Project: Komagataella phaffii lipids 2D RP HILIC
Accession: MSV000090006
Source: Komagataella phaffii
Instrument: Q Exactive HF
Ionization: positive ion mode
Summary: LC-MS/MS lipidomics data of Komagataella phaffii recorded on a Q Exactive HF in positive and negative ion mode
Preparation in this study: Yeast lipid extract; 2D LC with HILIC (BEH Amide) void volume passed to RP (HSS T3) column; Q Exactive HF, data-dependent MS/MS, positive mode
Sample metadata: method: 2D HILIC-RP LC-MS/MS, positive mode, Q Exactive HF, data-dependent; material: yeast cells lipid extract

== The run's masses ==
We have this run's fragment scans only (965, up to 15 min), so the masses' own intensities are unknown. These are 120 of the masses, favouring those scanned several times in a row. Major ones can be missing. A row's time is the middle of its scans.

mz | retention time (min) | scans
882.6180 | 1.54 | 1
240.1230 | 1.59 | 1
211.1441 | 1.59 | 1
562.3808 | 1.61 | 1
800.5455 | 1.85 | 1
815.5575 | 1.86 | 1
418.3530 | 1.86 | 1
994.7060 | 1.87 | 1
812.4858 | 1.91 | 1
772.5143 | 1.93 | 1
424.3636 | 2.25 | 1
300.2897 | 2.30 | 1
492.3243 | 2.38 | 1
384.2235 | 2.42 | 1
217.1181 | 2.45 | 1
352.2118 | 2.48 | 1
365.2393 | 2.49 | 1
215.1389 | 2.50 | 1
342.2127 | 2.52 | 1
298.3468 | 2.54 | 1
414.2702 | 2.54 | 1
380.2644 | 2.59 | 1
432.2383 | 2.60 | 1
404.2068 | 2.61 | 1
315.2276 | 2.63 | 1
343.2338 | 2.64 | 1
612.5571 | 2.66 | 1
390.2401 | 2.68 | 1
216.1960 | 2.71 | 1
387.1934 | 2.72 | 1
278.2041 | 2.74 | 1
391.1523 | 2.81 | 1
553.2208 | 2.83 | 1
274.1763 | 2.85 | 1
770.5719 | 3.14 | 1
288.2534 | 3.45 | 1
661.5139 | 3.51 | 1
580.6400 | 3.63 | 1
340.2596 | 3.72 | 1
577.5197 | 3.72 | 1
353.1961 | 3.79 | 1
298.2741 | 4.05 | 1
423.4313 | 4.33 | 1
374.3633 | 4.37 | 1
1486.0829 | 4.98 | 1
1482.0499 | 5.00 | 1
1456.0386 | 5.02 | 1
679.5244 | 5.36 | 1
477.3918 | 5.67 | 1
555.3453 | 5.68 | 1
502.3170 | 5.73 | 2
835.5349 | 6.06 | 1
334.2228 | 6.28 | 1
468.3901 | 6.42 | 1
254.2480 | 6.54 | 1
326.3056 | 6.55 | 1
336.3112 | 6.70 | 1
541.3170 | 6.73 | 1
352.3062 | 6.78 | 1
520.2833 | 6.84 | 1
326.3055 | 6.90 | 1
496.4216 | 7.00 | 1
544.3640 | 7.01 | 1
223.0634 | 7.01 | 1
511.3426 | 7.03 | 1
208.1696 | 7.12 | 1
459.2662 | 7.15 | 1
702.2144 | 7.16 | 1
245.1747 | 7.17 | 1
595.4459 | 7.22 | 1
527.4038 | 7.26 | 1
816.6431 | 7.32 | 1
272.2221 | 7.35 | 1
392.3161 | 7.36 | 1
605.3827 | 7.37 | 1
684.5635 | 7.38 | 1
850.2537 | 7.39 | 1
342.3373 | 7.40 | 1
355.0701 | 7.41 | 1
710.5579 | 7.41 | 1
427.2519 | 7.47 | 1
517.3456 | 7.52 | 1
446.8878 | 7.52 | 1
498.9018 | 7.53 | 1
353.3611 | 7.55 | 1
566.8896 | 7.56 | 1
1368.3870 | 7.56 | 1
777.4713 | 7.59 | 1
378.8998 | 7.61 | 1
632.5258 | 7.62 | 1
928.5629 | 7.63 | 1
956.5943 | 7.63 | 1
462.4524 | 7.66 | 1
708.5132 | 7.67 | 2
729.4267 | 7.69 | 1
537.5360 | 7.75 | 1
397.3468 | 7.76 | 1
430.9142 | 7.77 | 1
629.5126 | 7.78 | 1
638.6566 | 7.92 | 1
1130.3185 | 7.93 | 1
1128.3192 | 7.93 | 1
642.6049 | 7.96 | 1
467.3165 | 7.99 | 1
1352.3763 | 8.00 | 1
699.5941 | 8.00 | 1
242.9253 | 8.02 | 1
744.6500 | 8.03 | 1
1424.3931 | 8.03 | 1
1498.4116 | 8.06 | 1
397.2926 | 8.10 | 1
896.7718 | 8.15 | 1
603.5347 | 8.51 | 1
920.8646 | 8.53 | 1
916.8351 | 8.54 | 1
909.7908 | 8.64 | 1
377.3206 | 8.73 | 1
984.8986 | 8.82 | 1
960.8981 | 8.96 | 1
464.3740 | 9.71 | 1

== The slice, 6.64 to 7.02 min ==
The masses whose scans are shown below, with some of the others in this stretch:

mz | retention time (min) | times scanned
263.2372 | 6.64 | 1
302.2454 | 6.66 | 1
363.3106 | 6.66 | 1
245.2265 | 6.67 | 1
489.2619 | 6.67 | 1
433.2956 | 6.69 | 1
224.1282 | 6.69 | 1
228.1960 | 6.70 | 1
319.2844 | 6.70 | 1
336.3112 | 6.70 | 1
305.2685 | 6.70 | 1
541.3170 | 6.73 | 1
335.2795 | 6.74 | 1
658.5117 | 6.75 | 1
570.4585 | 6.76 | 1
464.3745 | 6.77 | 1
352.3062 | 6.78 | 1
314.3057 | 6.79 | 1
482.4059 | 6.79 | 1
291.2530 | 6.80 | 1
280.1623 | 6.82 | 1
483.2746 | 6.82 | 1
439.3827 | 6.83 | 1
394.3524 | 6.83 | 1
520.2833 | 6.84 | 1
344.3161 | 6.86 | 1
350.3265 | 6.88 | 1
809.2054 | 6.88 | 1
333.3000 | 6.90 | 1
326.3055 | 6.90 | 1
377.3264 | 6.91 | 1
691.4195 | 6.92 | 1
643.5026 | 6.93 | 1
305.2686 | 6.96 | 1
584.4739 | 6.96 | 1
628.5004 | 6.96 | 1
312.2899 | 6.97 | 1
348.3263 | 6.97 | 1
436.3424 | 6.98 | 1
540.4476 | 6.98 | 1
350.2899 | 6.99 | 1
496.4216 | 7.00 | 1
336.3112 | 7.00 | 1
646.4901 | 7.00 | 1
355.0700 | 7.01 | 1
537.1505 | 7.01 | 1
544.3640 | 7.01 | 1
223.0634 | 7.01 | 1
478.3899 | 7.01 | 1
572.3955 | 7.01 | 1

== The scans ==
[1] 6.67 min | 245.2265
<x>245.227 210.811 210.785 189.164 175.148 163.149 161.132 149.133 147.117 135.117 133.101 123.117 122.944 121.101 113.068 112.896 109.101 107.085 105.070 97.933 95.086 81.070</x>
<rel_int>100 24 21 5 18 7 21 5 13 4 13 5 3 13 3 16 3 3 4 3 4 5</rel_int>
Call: Ion formula probably C18H29+.
Fragment ions:
m/z 81.070 C6H9+
m/z 95.086 C7H11+
m/z 105.070 C8H9+
m/z 107.085 C8H11+
m/z 109.101 C8H13+
m/z 121.101 C9H13+
m/z 123.117 C9H15+
m/z 133.101 C10H13+
m/z 135.117 C10H15+
m/z 147.117 C11H15+ loss of C7H14
m/z 149.133 C11H17+ loss of C7H12
m/z 161.132 C12H17+ loss of C6H12
m/z 163.149 C12H19+ loss of C6H10
m/z 175.148 C13H19+ loss of C5H10
m/z 189.164 C14H21+ loss of C4H8
m/z 245.227 C18H29+ precursor

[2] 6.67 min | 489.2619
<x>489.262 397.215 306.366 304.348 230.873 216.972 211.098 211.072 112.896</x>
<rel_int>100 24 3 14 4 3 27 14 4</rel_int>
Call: Ion formula probably C29H38NaO5+. This ion alone may not settle the call.
Fragment ions:
m/z 211.072 C12H12NaO2+
m/z 211.098 C11H15O4+
m/z 489.262 C29H38NaO5+ precursor

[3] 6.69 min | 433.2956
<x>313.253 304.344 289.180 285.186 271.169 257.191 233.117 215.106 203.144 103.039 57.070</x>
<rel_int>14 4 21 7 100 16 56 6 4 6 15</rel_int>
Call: Ion formula probably C26H41O5+.
Fragment ions:
m/z 57.070 C4H9+
m/z 103.039 C4H7O3+
m/z 203.144 C14H19O+
m/z 215.106 C14H15O2+
m/z 233.117 C14H17O3+
m/z 257.191 C18H25O+
m/z 271.169 C18H23O2+
m/z 285.186 C19H25O2+
m/z 289.180 C18H25O3+
m/z 313.253 C22H33O+

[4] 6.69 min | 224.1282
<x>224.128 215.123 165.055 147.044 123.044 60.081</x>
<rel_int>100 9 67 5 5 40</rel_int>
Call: [M]+ of C12H18NO3, probably tyrosine betaine, C[N+](C)(C)C(Cc1ccc(O)cc1)C(=O)O. Class: Carboxylic acids and derivatives.
Fragment ions:
m/z 60.081 C3H10N+ protonated trimethylamine
m/z 123.044 C7H7O2+
m/z 147.044 C9H7O2+
m/z 165.055 C9H9O3+ (piece *C(Cc1ccc(O)cc1)C(=O)O)
m/z 224.128 C12H18NO3+ precursor
Structure candidates for C12H18NO3 [M]+, most likely first:
tyrosine betaine, C[N+](C)(C)C(Cc1ccc(O)cc1)C(=O)O: 0.71
other: 0.29

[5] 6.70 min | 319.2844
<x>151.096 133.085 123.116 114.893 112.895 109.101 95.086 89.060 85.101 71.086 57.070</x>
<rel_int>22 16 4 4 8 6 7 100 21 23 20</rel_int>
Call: C18H39O4+; most likely C18H38O4 as [M+H]+. No structure assigned. Class: Organooxygen compounds.
Fragment ions:
m/z 57.070 C4H9+
m/z 71.086 C5H11+
m/z 85.101 C6H13+
m/z 95.086 C7H11+
m/z 109.101 C8H13+
m/z 123.116 C9H15+
m/z 151.096 C6H15O4+

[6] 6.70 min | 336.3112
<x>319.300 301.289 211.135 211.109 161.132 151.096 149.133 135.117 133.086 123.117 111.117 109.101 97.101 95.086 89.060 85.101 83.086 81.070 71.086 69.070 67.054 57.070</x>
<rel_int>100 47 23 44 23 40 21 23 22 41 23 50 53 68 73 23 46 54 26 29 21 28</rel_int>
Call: Composition C18H42NO4+; not identified further. This scan alone may not settle the call.
Fragment ions:
m/z 57.070 C4H9+
m/z 67.054 C5H7+
m/z 69.070 C5H9+
m/z 71.086 C5H11+
m/z 81.070 C6H9+
m/z 83.086 C6H11+
m/z 85.101 C6H13+
m/z 95.086 C7H11+
m/z 97.101 C7H13+
m/z 109.101 C8H13+
m/z 111.117 C8H15+
m/z 123.117 C9H15+
m/z 135.117 C10H15+
m/z 149.133 C11H17+
m/z 151.096 C6H15O4+
m/z 161.132 C12H17+

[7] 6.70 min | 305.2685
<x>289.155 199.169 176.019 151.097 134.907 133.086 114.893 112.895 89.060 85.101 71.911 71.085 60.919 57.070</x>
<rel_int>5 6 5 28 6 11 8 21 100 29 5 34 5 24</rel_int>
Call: [M+H]+ of C17H36O4; a weak lead is 2-[2-(2-undecoxyethoxy)ethoxy]ethanol, CCCCCCCCCCCOCCOCCOCCO or something close to it. Class: Organooxygen compounds.
Fragment ions:
m/z 57.070 C4H9+
m/z 71.085 C5H11+
m/z 85.101 C6H13+
m/z 151.097 C6H15O4+
Structure candidates for C17H36O4 [M+H]+, most likely first:
2-[2-(2-undecoxyethoxy)ethoxy]ethanol, CCCCCCCCCCCOCCOCCOCCO: 0.40
2-[2-[2-(2-methyldecoxy)ethoxy]ethoxy]ethanol, CCCCCCCCC(C)COCCOCCOCCO: 0.04
other: 0.56

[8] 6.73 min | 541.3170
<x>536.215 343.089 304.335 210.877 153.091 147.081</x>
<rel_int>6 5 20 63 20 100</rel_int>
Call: Tentatively Ciclesonide, CC(C)C(=O)OCC(=O)C12OC(C3CCCCC3)OC1CC1C3CCC4=CC(=O)C=CC4(C)C3C(O)CC12C (C32H44O7, [M+H]+). Class: Steroids and steroid derivatives.
Fragment ions:
m/z 147.081 C10H11O+
m/z 153.091 C9H13O2+
Structure candidates for C32H44O7 [M+H]+, most likely first:
Ciclesonide, CC(C)C(=O)OCC(=O)C12OC(C3CCCCC3)OC1CC1C3CCC4=CC(=O)C=CC4(C)C3C(O)CC12C: 0.69
other: 0.31

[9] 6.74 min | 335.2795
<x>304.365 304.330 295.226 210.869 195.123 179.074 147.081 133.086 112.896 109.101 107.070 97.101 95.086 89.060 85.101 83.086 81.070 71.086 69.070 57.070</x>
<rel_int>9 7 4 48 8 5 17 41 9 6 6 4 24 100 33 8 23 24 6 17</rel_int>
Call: [M+H]+ of C18H38O5; a weak lead is 2-[2-[2-(2-decoxyethoxy)ethoxy]ethoxy]ethanol, CCCCCCCCCCOCCOCCOCCOCCO or something close to it. Class: Organooxygen compounds.
Fragment ions:
m/z 57.070 C4H9+
m/z 69.070 C5H9+
m/z 71.086 C5H11+
m/z 81.070 C6H9+
m/z 83.086 C6H11+
m/z 85.101 C6H13+
m/z 95.086 C7H11+
m/z 97.101 C7H13+
m/z 107.070 C4H11O3+
m/z 109.101 C8H13+
m/z 195.123 C8H19O5+
Structure candidates for C18H38O5 [M+H]+, most likely first:
2-[2-[2-(2-decoxyethoxy)ethoxy]ethoxy]ethanol, CCCCCCCCCCOCCOCCOCCOCCO: 0.38
other: 0.62

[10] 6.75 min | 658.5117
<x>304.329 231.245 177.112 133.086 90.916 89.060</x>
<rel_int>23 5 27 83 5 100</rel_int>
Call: C33H72NO11+; most likely C33H68O11 as [M+NH4]+. No structure assigned. Class: Organooxygen compounds.
Fragment ions:
m/z 89.060 C4H9O2+
m/z 133.086 C6H13O3+
m/z 177.112 C8H17O4+
Structure candidates for C33H68O11 [M+NH4]+, most likely first:
C13-Alcohol-10-ethoxylate, CCCCCCCCCCCCCOCCOCCOCCOCCOCCOCCOCCOCCOCCOCCO: 0.23
CCCCCCCCCCCC(C)OCCOCCOCCOCCOCCOCCOCCOCCOCCOCCO: 0.20
CC(C)CCCCCCCCCCOCCOCCOCCOCCOCCOCCOCCOCCOCCOCCO: 0.05
other: 0.52

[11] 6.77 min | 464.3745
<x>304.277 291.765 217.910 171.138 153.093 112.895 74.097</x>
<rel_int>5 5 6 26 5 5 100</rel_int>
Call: Ion formula probably C28H50NO4+.
Fragment ions:
m/z 74.097 C4H12N+
m/z 171.138 C10H19O2+

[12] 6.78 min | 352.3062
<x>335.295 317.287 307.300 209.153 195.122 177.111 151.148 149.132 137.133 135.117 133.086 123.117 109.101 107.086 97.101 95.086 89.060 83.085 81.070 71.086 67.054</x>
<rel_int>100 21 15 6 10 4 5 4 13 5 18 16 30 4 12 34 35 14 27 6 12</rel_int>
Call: Ion formula probably C18H42NO5+. This ion alone may not settle the call.
Fragment ions:
m/z 67.054 C5H7+
m/z 71.086 C5H11+
m/z 81.070 C6H9+
m/z 83.085 C6H11+
m/z 95.086 C7H11+
m/z 97.101 C7H13+
m/z 107.086 C8H11+
m/z 109.101 C8H13+
m/z 123.117 C9H15+
m/z 135.117 C10H15+
m/z 137.133 C10H17+
m/z 149.132 C11H17+
m/z 151.148 C11H19+

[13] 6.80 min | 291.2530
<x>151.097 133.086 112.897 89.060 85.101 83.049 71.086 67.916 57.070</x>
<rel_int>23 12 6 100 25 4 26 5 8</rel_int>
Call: [M+H]+ of C16H34O4; a weak lead is 2-[2-(2-decoxyethoxy)ethoxy]ethanol, CCCCCCCCCCOCCOCCOCCO or something close to it. Class: Organooxygen compounds.
Fragment ions:
m/z 57.070 C4H9+
m/z 71.086 C5H11+
m/z 83.049 C5H7O+
m/z 85.101 C6H13+
m/z 151.097 C6H15O4+
Structure candidates for C16H34O4 [M+H]+, most likely first:
2-[2-(2-decoxyethoxy)ethoxy]ethanol, CCCCCCCCCCOCCOCCOCCO: 0.42
other: 0.58

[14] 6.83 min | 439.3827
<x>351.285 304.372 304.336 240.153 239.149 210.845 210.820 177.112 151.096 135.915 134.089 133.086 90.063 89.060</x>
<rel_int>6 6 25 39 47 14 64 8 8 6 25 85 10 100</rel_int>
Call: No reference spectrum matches. No confident formula. Fragments with one fitting formula: 133.086 C6H13O3+, 89.060 C4H9O2+.

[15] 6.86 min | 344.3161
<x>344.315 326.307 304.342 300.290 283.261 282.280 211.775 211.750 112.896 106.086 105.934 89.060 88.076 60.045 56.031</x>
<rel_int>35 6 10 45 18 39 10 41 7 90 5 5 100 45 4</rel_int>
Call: [M+H]+ of C20H41NO3; a weak lead is N,N-bis(2-hydroxyethyl)hexadecanamide, CCCCCCCCCCCCCCCC(=O)N(CCO)CCO or something close to it. Class: Fatty Acyls.
Fragment ions:
m/z 60.045 C2H6NO+
m/z 88.076 C4H10NO+
m/z 106.086 C4H12NO2+
m/z 282.280 C18H36NO+ loss of C2H6O2
m/z 300.290 C18H38NO2+ loss of C2H4O
m/z 344.315 C20H42NO3+ precursor

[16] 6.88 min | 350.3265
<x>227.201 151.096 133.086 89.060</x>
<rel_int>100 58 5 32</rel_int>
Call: Ion formula probably C19H44NO4+. This ion alone may not settle the call.

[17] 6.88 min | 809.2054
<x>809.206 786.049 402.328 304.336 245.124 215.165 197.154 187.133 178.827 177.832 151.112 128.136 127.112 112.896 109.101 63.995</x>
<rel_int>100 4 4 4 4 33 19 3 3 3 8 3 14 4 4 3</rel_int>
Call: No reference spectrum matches. No confident formula. Fragments with one fitting formula: 151.112 C10H15O+, 109.101 C8H13+.

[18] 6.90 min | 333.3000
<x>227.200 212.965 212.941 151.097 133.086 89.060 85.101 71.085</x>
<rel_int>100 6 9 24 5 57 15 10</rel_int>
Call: C19H41O4+; most likely C19H40O4 as [M+H]+. No structure assigned. Much of the strong signal is not assigned to this ion.

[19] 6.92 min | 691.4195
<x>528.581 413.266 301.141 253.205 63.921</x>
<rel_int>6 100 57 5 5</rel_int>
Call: Ion formula probably C40H60NaO8+.
Fragment ions:
m/z 301.141 C16H22NaO4+
m/z 413.266 C24H38NaO4+

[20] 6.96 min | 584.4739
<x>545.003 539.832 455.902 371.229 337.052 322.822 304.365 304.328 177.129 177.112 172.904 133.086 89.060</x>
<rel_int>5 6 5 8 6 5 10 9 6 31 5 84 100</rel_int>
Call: [M+NH4]+ of C30H62O9; a weak lead is CCCCCCCCCCCCCCOCCOCCOCCOCCOCCOCCOCCOCCO or something close to it. Class: Organooxygen compounds.
Fragment ions:
m/z 89.060 C4H9O2+
m/z 133.086 C6H13O3+
m/z 177.112 C8H17O4+
m/z 371.229 C16H35O9+

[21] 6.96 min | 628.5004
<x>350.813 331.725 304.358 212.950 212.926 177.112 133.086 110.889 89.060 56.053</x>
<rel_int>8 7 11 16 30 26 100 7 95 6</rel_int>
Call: [M+NH4]+ of C32H66O10; a weak lead is CCCCCCCCCCCCCCOCCOCCOCCOCCOCCOCCOCCOCCOCCO or something close to it. Class: Organooxygen compounds.
Fragment ions:
m/z 89.060 C4H9O2+
m/z 133.086 C6H13O3+
m/z 177.112 C8H17O4+

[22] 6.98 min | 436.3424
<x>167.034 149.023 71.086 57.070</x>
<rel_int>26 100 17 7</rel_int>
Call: C26H46NO4+; most likely C26H42O4 as [M+NH4]+. No structure assigned. Class: Benzene and substituted derivatives.
Fragment ions:
m/z 57.070 C4H9+
m/z 71.086 C5H11+
m/z 149.023 C8H5O3+
m/z 167.034 C8H7O4+
Structure candidates for C26H42O4 [M+NH4]+, most likely first:
Dinonyl phthalate, CCCCCCCCCOC(=O)c1ccccc1C(=O)OCCCCCCCCC: 0.11
Octyl decyl phthalate, CCCCCCCCCCOC(=O)c1ccccc1C(=O)OCCCCCCCC: 0.05
1-O-heptyl 2-O-undecyl benzene-1,2-dicarboxylate, CCCCCCCCCCCOC(=O)c1ccccc1C(=O)OCCCCCCC: 0.04
bis(2-ethylheptyl) benzene-1,2-dicarboxylate, CCCCCC(CC)COC(=O)c1ccccc1C(=O)OCC(CC)CCCCC: 0.03
other: 0.77

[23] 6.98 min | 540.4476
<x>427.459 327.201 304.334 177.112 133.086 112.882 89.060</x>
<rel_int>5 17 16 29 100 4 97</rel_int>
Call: [M+NH4]+ of C28H58O8; a weak lead is CCCCCCCCCCCCCCOCCOCCOCCOCCOCCOCCOCCO or something close to it. Class: Organooxygen compounds.
Fragment ions:
m/z 327.201 C14H31O8+

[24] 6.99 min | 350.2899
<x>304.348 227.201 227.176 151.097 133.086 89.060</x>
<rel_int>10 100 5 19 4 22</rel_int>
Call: Composition C18H40NO5+; not identified further. Much of the strong signal is not assigned to this ion.

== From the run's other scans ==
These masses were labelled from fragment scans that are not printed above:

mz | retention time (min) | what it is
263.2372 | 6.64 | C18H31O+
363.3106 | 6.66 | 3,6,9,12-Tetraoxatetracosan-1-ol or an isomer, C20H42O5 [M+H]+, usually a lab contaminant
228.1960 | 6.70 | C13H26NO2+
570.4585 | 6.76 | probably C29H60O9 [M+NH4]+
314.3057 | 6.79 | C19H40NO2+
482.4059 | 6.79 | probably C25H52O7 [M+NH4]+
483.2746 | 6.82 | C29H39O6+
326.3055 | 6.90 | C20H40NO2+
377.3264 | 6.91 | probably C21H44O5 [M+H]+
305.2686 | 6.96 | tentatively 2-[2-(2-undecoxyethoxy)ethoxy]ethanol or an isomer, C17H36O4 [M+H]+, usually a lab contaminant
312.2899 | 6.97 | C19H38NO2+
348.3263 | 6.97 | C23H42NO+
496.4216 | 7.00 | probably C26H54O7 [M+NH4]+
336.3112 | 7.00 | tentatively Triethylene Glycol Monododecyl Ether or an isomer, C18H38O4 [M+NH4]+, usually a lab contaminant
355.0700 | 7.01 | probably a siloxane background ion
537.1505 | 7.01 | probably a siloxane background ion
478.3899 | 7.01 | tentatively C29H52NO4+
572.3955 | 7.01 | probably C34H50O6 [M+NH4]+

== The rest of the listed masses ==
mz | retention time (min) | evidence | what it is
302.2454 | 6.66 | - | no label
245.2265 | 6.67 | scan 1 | tentatively C18H29+
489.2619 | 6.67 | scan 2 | tentatively C29H38NaO5+
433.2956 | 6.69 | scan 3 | tentatively C26H41O5+
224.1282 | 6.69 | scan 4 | likely tyrosine betaine, C12H18NO3 [M]+
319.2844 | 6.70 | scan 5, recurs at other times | probably C18H38O4 [M+H]+ (perhaps background, or a peak's tail)
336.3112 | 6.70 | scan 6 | probably C18H42NO4+
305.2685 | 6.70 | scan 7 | tentatively 2-[2-(2-undecoxyethoxy)ethoxy]ethanol or an isomer, C17H36O4 [M+H]+, usually a lab contaminant
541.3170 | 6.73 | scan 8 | tentatively Ciclesonide, C32H44O7 [M+H]+
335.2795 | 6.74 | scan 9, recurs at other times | tentatively 2-[2-[2-(2-decoxyethoxy)ethoxy]ethoxy]ethanol or an isomer, C18H38O5 [M+H]+, usually a lab contaminant (perhaps background, or a peak's tail)
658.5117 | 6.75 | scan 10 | probably C33H68O11 [M+NH4]+
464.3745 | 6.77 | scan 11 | tentatively C28H50NO4+
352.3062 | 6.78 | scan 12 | tentatively C18H42NO5+
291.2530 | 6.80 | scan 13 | tentatively 2-[2-(2-decoxyethoxy)ethoxy]ethanol or an isomer, C16H34O4 [M+H]+, usually a lab contaminant
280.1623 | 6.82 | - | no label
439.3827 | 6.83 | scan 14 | no label
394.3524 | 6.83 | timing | probably [M+NH4]+ of the molecule that gives 377.3264 (C21H44O5)
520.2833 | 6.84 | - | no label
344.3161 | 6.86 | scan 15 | tentatively N,N-bis(2-hydroxyethyl)hexadecanamide or an isomer, C20H41NO3 [M+H]+, usually a lab contaminant
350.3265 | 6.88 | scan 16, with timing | probably [M+NH4]+ of the molecule that gives 333.3000 (C19H40O4)
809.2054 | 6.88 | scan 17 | no label
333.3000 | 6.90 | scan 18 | probably C19H40O4 [M+H]+ (the spectrum may be mixed)
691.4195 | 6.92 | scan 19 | tentatively C40H60NaO8+
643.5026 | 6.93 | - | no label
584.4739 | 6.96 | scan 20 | tentatively CCCCCCCCCCCCCCOCCOCCOCCOCCOCCOCCOCCOCCO or an isomer, C30H62O9 [M+NH4]+, usually a lab contaminant
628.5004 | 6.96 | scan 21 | tentatively CCCCCCCCCCCCCCOCCOCCOCCOCCOCCOCCOCCOCCOCCO or an isomer, C32H66O10 [M+NH4]+, usually a lab contaminant
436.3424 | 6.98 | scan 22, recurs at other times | probably C26H42O4 [M+NH4]+ (perhaps background, or a peak's tail)
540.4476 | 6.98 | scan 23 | tentatively CCCCCCCCCCCCCCOCCOCCOCCOCCOCCOCCOCCO or an isomer, C28H58O8 [M+NH4]+, usually a lab contaminant
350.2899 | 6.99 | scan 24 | probably C18H40NO5+ (the spectrum may be mixed)
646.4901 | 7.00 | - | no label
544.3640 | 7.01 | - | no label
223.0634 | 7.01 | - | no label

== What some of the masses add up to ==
- At 6.90 min, 2 masses probably come from one molecule, C19H40O4: 333.3000 [M+H]+ and 350.3265 [M+NH4]+.
- At 6.91 min, 2 masses probably come from one molecule, C21H44O5: 377.3264 [M+H]+ and 394.3524 [M+NH4]+.